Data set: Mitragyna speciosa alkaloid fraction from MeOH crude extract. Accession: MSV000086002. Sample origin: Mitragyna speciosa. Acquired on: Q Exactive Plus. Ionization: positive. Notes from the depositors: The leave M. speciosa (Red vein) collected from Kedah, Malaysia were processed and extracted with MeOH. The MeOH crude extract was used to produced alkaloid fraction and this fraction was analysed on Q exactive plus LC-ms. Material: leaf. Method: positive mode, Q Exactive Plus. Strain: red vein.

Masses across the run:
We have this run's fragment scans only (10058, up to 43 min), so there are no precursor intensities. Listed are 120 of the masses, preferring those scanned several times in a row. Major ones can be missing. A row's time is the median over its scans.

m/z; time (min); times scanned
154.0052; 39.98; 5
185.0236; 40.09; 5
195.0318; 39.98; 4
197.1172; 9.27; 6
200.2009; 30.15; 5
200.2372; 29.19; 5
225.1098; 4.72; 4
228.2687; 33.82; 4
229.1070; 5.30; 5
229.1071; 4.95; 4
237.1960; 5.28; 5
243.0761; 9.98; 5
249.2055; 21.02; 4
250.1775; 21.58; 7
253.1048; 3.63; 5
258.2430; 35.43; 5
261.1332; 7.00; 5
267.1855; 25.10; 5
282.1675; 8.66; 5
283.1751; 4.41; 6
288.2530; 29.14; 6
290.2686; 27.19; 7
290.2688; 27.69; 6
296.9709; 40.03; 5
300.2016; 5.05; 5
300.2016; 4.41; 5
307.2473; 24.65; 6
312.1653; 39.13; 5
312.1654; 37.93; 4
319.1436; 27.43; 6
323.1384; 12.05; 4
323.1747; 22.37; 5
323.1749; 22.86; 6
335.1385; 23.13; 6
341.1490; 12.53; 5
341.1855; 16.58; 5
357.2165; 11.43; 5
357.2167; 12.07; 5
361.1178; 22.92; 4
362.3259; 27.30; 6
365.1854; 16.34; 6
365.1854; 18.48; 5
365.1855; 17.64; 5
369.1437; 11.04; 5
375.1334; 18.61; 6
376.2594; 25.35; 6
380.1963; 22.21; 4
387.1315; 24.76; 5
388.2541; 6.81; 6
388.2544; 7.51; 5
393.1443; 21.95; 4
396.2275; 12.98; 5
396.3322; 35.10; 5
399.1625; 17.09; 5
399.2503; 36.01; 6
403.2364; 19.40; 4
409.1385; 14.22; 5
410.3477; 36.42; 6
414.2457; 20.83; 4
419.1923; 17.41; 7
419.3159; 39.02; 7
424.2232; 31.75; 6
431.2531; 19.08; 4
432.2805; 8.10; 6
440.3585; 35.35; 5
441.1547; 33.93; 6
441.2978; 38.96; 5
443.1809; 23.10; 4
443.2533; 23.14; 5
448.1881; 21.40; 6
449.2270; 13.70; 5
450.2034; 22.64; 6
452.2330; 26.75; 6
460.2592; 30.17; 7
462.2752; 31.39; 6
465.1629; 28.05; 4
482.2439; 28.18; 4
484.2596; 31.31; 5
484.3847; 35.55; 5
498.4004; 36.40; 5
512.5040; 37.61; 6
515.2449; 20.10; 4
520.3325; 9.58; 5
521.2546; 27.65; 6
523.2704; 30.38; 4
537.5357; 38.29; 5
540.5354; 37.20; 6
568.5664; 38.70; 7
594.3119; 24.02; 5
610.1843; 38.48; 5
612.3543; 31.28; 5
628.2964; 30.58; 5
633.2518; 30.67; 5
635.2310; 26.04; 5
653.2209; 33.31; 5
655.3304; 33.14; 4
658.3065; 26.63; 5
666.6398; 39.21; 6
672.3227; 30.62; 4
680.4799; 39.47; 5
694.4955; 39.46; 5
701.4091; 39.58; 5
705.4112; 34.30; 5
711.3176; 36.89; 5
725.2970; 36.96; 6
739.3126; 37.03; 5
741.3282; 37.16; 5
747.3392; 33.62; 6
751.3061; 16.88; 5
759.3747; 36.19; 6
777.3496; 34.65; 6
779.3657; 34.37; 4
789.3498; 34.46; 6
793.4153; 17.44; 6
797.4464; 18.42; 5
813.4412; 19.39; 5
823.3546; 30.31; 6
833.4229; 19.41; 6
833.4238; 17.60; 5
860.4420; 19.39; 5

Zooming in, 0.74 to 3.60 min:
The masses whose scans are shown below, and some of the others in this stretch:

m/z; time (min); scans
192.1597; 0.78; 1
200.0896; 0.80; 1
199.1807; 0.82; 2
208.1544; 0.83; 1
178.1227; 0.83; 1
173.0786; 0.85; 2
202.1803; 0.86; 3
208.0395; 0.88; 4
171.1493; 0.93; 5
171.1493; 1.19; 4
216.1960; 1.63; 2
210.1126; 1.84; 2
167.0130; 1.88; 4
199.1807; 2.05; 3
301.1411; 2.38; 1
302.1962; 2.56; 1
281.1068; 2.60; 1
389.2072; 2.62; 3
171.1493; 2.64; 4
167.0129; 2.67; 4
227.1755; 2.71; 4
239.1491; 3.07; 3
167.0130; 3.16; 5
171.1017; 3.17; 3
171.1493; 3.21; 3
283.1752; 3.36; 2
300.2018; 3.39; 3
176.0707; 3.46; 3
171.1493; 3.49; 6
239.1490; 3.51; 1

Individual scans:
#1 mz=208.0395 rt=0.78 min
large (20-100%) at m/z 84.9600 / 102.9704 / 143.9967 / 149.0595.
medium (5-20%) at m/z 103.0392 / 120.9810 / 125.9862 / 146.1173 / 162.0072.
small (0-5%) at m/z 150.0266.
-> Likely calcium adduct ion: CaC7H10N3O2+. This scan alone may not settle the call.

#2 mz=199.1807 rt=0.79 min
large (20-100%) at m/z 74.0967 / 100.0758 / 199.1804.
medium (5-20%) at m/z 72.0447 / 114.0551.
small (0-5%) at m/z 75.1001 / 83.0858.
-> Ion C11H23N2O+, likely [M+H]+ of C11H22N2O; structure open.
Annotated peaks: 72.0447: C3H6NO+ | 74.0967: C4H12N+ | 83.0858: C6H11+ | 100.0758: C5H10NO+ | 199.1804: C11H23N2O+ precursor
Structure candidates for C11H22N2O [M+H]+, most likely first: 0.20 3-cyclohexyl-1,1-diethylurea, CCN(CC)C(=O)NC1CCCCC1 | 0.80 not listed

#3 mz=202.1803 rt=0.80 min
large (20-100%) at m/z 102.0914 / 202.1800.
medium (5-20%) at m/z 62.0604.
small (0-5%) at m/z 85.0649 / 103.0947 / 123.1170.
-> Neutral formula C11H23NO2 ([M+H]+); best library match 4-Hydroxy-1-(2-hydroxyethyl)-2,2,6,6-tetramethylpiperidine, SMILES CC1(C)CC(O)CC(C)(C)N1CCO.
Annotated peaks: 62.0604: C2H8NO+ | 85.0649: C5H9O+ | 102.0914: C5H12NO+ | 123.1170: C9H15+ | 202.1800: C11H24NO2+ precursor

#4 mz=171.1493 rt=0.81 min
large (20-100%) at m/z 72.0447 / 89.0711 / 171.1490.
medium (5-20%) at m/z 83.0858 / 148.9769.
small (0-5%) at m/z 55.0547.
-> Ion C9H19N2O+, likely [M+H]+ of C9H18N2O; structure open.
Annotated peaks: 55.0547: C4H7+ | 72.0447: C3H6NO+ | 83.0858: C6H11+ | 89.0711: C3H9N2O+ | 171.1490: C9H19N2O+ precursor
Structure candidates for C9H18N2O [M+H]+, most likely first: 0.14 3-Cyclohexyl-1,1-dimethylurea, CN(C)C(=O)NC1CCCCC1 | 0.86 not listed

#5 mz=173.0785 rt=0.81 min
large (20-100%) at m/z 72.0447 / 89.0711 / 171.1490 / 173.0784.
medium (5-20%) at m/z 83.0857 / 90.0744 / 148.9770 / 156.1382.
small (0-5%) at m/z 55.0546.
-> No annotation.

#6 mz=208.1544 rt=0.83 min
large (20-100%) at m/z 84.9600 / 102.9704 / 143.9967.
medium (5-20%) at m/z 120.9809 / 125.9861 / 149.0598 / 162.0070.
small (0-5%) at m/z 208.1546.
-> Tentative composition C9H22NO4+. The call may need more than this one scan. Some main peaks are unassigned, so the spectrum may be mixed.

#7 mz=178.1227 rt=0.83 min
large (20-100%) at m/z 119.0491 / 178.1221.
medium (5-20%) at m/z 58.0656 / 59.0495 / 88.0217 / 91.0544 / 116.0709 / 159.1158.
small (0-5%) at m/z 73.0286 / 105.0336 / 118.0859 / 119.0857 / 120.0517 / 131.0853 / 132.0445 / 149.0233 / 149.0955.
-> The ion is C11H16NO+.
Annotated peaks: 58.0656: C3H8N+ | 59.0495: C3H7O+ | 91.0544: C7H7+ | 105.0336: C7H5O+ | 119.0491: C8H7O+ | 119.0857: C9H11+ | 131.0853: C10H11+ | 149.0955: C10H13O+ | 178.1221: C11H16NO+ precursor
Structure candidates for C11H16NO [M]+, most likely first: 0.38 trimethyl(phenacyl)azanium, C[N+](C)(C)CC(=O)c1ccccc1 | 0.24 (2-formylphenyl)methyl-trimethylazanium, C[N+](C)(C)Cc1ccccc1C=O | 0.07 (3-formylphenyl)methyl-trimethylazanium, C[N+](C)(C)Cc1cccc(C=O)c1 | 0.05 [(E)-2-(4-hydroxyphenyl)ethenyl]-trimethylazanium, C[N+](C)(C)C=Cc1ccc(O)cc1 | 0.03 (4-formylphenyl)methyl-trimethylazanium, C[N+](C)(C)Cc1ccc(C=O)cc1 | 0.23 not listed

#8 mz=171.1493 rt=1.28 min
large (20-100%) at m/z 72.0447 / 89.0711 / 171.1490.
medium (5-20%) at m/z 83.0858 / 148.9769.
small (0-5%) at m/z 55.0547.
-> Ion C9H19N2O+, likely [M+H]+ of C9H18N2O; structure open.
Annotated peaks: 55.0547: C4H7+ | 72.0447: C3H6NO+ | 83.0858: C6H11+ | 89.0711: C3H9N2O+ | 171.1490: C9H19N2O+ precursor
Structure candidates for C9H18N2O [M+H]+, most likely first: 0.14 3-Cyclohexyl-1,1-dimethylurea, CN(C)C(=O)NC1CCCCC1 | 0.86 not listed

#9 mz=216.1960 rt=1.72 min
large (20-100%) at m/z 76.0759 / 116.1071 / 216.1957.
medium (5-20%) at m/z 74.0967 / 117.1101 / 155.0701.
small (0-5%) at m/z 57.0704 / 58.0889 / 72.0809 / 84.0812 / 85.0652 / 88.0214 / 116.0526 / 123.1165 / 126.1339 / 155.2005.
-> Ion C12H26NO2+, likely [M+H]+ of C12H25NO2; structure open.
Annotated peaks: 57.0704: C4H9+ | 72.0809: C4H10N+ | 74.0967: C4H12N+ | 76.0759: C3H10NO+ | 84.0812: C5H10N+ | 85.0652: C5H9O+ | 116.1071: C6H14NO+ | 123.1165: C9H15+ | 216.1957: C12H26NO2+ precursor

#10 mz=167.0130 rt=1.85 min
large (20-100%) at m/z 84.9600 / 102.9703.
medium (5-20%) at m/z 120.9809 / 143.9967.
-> Likely inorganic or metal-containing ion.

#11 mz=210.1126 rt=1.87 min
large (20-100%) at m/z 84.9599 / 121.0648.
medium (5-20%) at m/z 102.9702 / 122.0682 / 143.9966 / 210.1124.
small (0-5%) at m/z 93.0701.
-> The ion is C11H16NO3+.
Annotated peaks: 93.0701: C7H9+ | 121.0648: C8H9O+ | 210.1124: C11H16NO3+ precursor

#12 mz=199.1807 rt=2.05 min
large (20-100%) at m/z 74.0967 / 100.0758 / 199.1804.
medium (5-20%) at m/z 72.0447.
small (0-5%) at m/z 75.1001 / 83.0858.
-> Ion C11H23N2O+, likely [M+H]+ of C11H22N2O; structure open. Class: Organic carbonic acids and derivatives.
Annotated peaks: 72.0447: C3H6NO+ | 74.0967: C4H12N+ | 83.0858: C6H11+ | 100.0758: C5H10NO+ | 199.1804: C11H23N2O+ precursor
Structure candidates for C11H22N2O [M+H]+, most likely first: 0.20 3-cyclohexyl-1,1-diethylurea, CCN(CC)C(=O)NC1CCCCC1 | 0.80 not listed

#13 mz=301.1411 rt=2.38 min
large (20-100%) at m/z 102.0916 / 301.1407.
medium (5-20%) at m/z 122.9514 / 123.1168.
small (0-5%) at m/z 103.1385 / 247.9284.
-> Small ions: 123.1168 C9H15+, 102.0916 C5H12NO+.

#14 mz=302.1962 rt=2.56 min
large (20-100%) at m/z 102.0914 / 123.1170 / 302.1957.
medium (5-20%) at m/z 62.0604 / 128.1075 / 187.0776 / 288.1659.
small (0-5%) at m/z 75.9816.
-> [M+H]+ of C15H27NO5; best candidate, uncertain: CC1(C)CC(OC(=O)CCC(=O)O)CC(C)(C)N1CCO.
Annotated peaks: 62.0604: C2H8NO+ | 102.0914: C5H12NO+ | 123.1170: C9H15+ | 128.1075: C7H14NO+ | 302.1957: C15H28NO5+ precursor
Structure candidates for C15H27NO5 [M+H]+, most likely first: 0.63 CC1(C)CC(OC(=O)CCC(=O)O)CC(C)(C)N1CCO | 0.05 CC1(C)CC(O)CC(C)(C)N1CCOC(=O)CCC(=O)O | 0.04 CCON1C(C)(C)CC(OC(=O)CCC(=O)O)CC1(C)C | 0.03 CC(O)N1C(C)(C)CC(OC(=O)CCC(=O)O)CC1(C)C | 0.25 not listed

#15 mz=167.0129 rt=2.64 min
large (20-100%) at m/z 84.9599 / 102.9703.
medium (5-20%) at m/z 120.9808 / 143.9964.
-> Likely inorganic or metal-containing ion.

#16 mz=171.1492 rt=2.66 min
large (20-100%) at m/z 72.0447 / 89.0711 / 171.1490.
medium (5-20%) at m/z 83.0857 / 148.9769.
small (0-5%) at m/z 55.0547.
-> Ion C9H19N2O+, likely [M+H]+ of C9H18N2O; structure open.
Annotated peaks: 55.0547: C4H7+ | 72.0447: C3H6NO+ | 83.0857: C6H11+ | 89.0711: C3H9N2O+ | 171.1490: C9H19N2O+ precursor
Structure candidates for C9H18N2O [M+H]+, most likely first: 0.14 3-Cyclohexyl-1,1-dimethylurea, CN(C)C(=O)NC1CCCCC1 | 0.86 not listed

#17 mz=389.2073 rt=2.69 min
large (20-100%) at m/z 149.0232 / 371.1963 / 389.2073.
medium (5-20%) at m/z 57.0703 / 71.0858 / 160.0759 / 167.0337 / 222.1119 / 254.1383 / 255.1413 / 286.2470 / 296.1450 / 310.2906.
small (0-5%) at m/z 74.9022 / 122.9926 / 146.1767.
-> Precursor loses H2O to 371.1963. Candidate ion formulas, none certain: C21H29N2O5+, score 0.86. The first would be C21H28N2O5 as [M+H]+. Assuming C21H29N2O5+: assigned product ions: 371.1963 C21H27N2O4+, 254.1383 C13H20NO4+, 222.1119 C12H16NO3+, 167.0337 C8H7O4+, 160.0759 C10H10NO+, 149.0232 C8H5O3+, 71.0858 C5H11+, 57.0703 C4H9+.

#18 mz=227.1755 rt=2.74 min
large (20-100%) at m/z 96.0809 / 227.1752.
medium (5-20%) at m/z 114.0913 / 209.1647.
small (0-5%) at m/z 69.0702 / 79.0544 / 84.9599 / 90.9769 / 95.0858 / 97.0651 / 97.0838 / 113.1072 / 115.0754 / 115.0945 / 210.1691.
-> The ion is C12H23N2O2+.
Annotated peaks: 69.0702: C5H9+ | 79.0544: C6H7+ | 95.0858: C7H11+ | 96.0809: C6H10N+ | 97.0651: C6H9O+ | 113.1072: C6H13N2+ | 114.0913: C6H12NO+ | 115.0754: C6H11O2+ | 209.1647: C12H21N2O+ | 227.1752: C12H23N2O2+ precursor

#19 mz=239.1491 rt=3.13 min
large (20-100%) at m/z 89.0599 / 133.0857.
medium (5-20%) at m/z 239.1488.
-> [M+H]+ of C10H22O6; probably pentaethylene glycol, OCCOCCOCCOCCOCCO or a near isomer. Class: Organooxygen compounds.
Annotated peaks: 89.0599: C4H9O2+ | 133.0857: C6H13O3+ | 239.1488: C10H23O6+ precursor
Structure candidates for C10H22O6 [M+H]+, most likely first: 0.45 pentaethylene glycol, OCCOCCOCCOCCOCCO | 0.55 not listed

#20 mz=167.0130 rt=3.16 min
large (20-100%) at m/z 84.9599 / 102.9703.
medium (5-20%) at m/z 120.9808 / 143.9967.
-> Likely inorganic or metal-containing ion.

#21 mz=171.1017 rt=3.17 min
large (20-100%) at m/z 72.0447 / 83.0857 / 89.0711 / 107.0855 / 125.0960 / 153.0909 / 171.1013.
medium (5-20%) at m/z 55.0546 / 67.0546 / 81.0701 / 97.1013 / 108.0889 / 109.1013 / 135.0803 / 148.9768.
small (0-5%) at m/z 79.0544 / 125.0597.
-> Ion C9H15O3+, likely [M+H]+ of C9H14O3; structure open.
Annotated peaks: 55.0546: C4H7+ | 67.0546: C5H7+ | 79.0544: C6H7+ | 81.0701: C6H9+ | 83.0857: C6H11+ | 97.1013: C7H13+ | 107.0855: C8H11+ | 109.1013: C8H13+ | 125.0597: C7H9O2+ | 125.0960: C8H13O+ | 135.0803: C9H11O+ | 153.0909: C9H13O2+ | 171.1013: C9H15O3+ precursor

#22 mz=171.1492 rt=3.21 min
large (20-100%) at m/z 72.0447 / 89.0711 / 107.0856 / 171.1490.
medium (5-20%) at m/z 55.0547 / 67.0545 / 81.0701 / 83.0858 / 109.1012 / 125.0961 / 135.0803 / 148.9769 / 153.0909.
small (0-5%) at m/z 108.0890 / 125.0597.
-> Ion C9H19N2O+, likely [M+H]+ of C9H18N2O; structure open. This scan alone may not settle the call.
Annotated peaks: 55.0547: C4H7+ | 67.0545: C5H7+ | 72.0447: C3H6NO+ | 81.0701: C6H9+ | 83.0858: C6H11+ | 89.0711: C3H9N2O+ | 107.0856: C8H11+ | 109.1012: C8H13+ | 125.0961: C8H13O+ | 171.1490: C9H19N2O+ precursor
Structure candidates for C9H18N2O [M+H]+, most likely first: 0.26 3-Cyclohexyl-1,1-dimethylurea, CN(C)C(=O)NC1CCCCC1 | 0.74 not listed

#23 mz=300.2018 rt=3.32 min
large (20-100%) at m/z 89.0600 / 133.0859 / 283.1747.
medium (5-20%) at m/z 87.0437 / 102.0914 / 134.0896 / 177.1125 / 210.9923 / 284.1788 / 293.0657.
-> Hexaethylene glycol, OCCOCCOCCOCCOCCOCCO or a close isomer (C12H26O7, [M+NH4]+). Class: Organooxygen compounds.
Annotated peaks: 87.0437: C4H7O2+ | 89.0600: C4H9O2+ | 133.0859: C6H13O3+ | 283.1747: C12H27O7+
Structure candidates for C12H26O7 [M+NH4]+, most likely first: 0.46 Hexaethylene glycol, OCCOCCOCCOCCOCCOCCO | 0.54 not listed

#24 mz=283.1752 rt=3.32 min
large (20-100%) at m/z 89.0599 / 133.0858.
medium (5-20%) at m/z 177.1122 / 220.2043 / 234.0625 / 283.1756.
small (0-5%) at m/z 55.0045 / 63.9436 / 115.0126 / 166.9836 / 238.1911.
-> Appears at about the same time as scan 23, and together they fit one molecule, C12H26O7, as [M+NH4]+ there and [M+H]+ here. [M+H]+ of C12H26O7; probably Hexaethylene glycol, OCCOCCOCCOCCOCCOCCO or a near isomer. Class: Organooxygen compounds.
Annotated peaks: 89.0599: C4H9O2+ | 133.0858: C6H13O3+ | 177.1122: C8H17O4+ | 283.1756: C12H27O7+ precursor
Structure candidates for C12H26O7 [M+H]+, most likely first: 0.41 Hexaethylene glycol, OCCOCCOCCOCCOCCOCCO | 0.59 not listed

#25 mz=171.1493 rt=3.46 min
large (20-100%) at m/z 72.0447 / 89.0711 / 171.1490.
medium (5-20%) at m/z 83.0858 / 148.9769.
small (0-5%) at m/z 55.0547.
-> Ion C9H19N2O+, likely [M+H]+ of C9H18N2O; structure open.
Annotated peaks: 55.0547: C4H7+ | 72.0447: C3H6NO+ | 83.0858: C6H11+ | 89.0711: C3H9N2O+ | 171.1490: C9H19N2O+ precursor
Structure candidates for C9H18N2O [M+H]+, most likely first: 0.14 3-Cyclohexyl-1,1-dimethylurea, CN(C)C(=O)NC1CCCCC1 | 0.86 not listed

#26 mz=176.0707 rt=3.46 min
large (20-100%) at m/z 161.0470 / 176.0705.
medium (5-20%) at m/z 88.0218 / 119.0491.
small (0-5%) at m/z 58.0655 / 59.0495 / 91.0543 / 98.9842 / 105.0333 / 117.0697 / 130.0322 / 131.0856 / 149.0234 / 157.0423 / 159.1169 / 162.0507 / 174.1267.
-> Ion C10H10NO2+, likely [M+H]+ of C10H9NO2; structure open.
Annotated peaks: 91.0543: C7H7+ | 105.0333: C7H5O+ | 117.0697: C9H9+ | 119.0491: C8H7O+ | 161.0470: C9H7NO2+• | 176.0705: C10H10NO2+ precursor

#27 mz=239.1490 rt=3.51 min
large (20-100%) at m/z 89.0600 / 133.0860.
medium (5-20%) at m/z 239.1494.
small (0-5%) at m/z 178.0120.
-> [M+H]+ of C10H22O6; best candidate, uncertain: pentaethylene glycol, OCCOCCOCCOCCOCCO.
Annotated peaks: 89.0600: C4H9O2+ | 133.0860: C6H13O3+ | 239.1494: C10H23O6+ precursor
Structure candidates for C10H22O6 [M+H]+, most likely first: 0.65 pentaethylene glycol, OCCOCCOCCOCCOCCO | 0.35 not listed

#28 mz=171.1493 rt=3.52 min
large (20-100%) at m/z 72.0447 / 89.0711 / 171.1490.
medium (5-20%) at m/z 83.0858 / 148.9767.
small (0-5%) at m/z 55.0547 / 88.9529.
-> Ion C9H19N2O+, likely [M+H]+ of C9H18N2O; structure open.
Annotated peaks: 55.0547: C4H7+ | 72.0447: C3H6NO+ | 83.0858: C6H11+ | 89.0711: C3H9N2O+ | 171.1490: C9H19N2O+ precursor
Structure candidates for C9H18N2O [M+H]+, most likely first: 0.14 3-Cyclohexyl-1,1-dimethylurea, CN(C)C(=O)NC1CCCCC1 | 0.86 not listed

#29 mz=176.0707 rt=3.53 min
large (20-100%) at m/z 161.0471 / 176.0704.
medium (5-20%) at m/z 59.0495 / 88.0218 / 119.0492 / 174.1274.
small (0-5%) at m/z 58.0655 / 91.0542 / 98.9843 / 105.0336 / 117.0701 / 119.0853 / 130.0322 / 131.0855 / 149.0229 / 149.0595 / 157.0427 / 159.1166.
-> Ion C10H10NO2+, likely [M+H]+ of C10H9NO2; structure open.
Annotated peaks: 91.0542: C7H7+ | 105.0336: C7H5O+ | 117.0701: C9H9+ | 119.0492: C8H7O+ | 149.0595: C9H9O2+ | 161.0471: C9H7NO2+• | 176.0704: C10H10NO2+ precursor

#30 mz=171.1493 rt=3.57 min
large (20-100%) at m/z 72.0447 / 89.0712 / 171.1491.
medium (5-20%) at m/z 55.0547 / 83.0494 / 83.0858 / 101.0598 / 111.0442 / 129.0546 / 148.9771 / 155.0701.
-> Tentatively 3-Cyclohexyl-1,1-dimethylurea, CN(C)C(=O)NC1CCCCC1 or a related isomer (C9H18N2O, [M+H]+).
Annotated peaks: 55.0547: C4H7+ | 72.0447: C3H6NO+ | 83.0494: C5H7O+ | 83.0858: C6H11+ | 89.0712: C3H9N2O+ | 171.1491: C9H19N2O+ precursor
Structure candidates for C9H18N2O [M+H]+, most likely first: 0.31 3-Cyclohexyl-1,1-dimethylurea, CN(C)C(=O)NC1CCCCC1 | 0.69 not listed

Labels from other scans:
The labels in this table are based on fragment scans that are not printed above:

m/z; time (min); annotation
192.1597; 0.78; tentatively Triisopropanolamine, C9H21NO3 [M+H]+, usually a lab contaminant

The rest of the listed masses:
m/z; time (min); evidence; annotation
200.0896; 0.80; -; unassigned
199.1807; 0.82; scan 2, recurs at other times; probably C11H22N2O [M+H]+ (perhaps background, or a peak's tail)
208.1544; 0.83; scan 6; tentatively C9H22NO4+ (the spectrum may be mixed)
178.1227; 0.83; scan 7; C11H16NO+
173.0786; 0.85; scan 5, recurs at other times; unassigned (perhaps background, or a peak's tail)
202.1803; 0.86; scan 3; putatively 4-Hydroxy-1-(2-hydroxyethyl)-2,2,6,6-tetramethylpiperidine, C11H23NO2 [M+H]+, usually a lab contaminant
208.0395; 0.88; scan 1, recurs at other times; probably a calcium adduct ion (perhaps background, or a peak's tail)
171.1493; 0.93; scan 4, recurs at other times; probably C9H18N2O [M+H]+ (perhaps background, or a peak's tail)
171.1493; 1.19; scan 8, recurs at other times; probably C9H18N2O [M+H]+ (perhaps background, or a peak's tail)
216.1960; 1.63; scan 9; probably C12H25NO2 [M+H]+
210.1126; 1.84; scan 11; C11H16NO3+
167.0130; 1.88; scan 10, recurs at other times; probably an inorganic or metal-containing ion (perhaps background, or a peak's tail)
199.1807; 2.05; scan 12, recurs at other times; probably C11H22N2O [M+H]+ (perhaps background, or a peak's tail)
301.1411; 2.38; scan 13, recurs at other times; unassigned (perhaps background, or a peak's tail)
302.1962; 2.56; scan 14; tentatively CC1(C)CC(OC(=O)CCC(=O)O)CC(C)(C)N1CCO, C15H27NO5 [M+H]+, usually a lab contaminant
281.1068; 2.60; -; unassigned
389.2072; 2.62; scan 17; unassigned
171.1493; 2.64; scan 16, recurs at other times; probably C9H18N2O [M+H]+ (perhaps background, or a peak's tail)
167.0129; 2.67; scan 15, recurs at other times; probably an inorganic or metal-containing ion (perhaps background, or a peak's tail)
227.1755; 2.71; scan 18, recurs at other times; C12H23N2O2+ (perhaps background, or a peak's tail)
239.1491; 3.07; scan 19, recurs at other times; likely pentaethylene glycol or an isomer, C10H22O6 [M+H]+, usually a lab contaminant (perhaps background, or a peak's tail)
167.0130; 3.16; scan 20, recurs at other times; probably an inorganic or metal-containing ion (perhaps background, or a peak's tail)
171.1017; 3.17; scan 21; probably C9H14O3 [M+H]+
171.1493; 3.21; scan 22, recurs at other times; probably C9H18N2O [M+H]+ (perhaps background, or a peak's tail)
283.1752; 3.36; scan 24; likely Hexaethylene glycol or an isomer, C12H26O7 [M+H]+, usually a lab contaminant
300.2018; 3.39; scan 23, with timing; probably [M+NH4]+ of the molecule that gives 283.1752 (likely Hexaethylene glycol or an isomer), usually a lab contaminant
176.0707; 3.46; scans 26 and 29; probably C10H9NO2 [M+H]+
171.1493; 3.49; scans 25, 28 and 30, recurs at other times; tentatively 3-Cyclohexyl-1,1-dimethylurea or an isomer, C9H18N2O [M+H]+ (perhaps background, or a peak's tail)
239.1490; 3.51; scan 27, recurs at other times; tentatively pentaethylene glycol, C10H22O6 [M+H]+, usually a lab contaminant (perhaps background, or a peak's tail)

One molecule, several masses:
- At 3.36 min, 2 masses probably come from one molecule, likely Hexaethylene glycol or an isomer (C12H26O7), usually a lab contaminant: 283.1752 [M+H]+ and 300.2018 [M+NH4]+.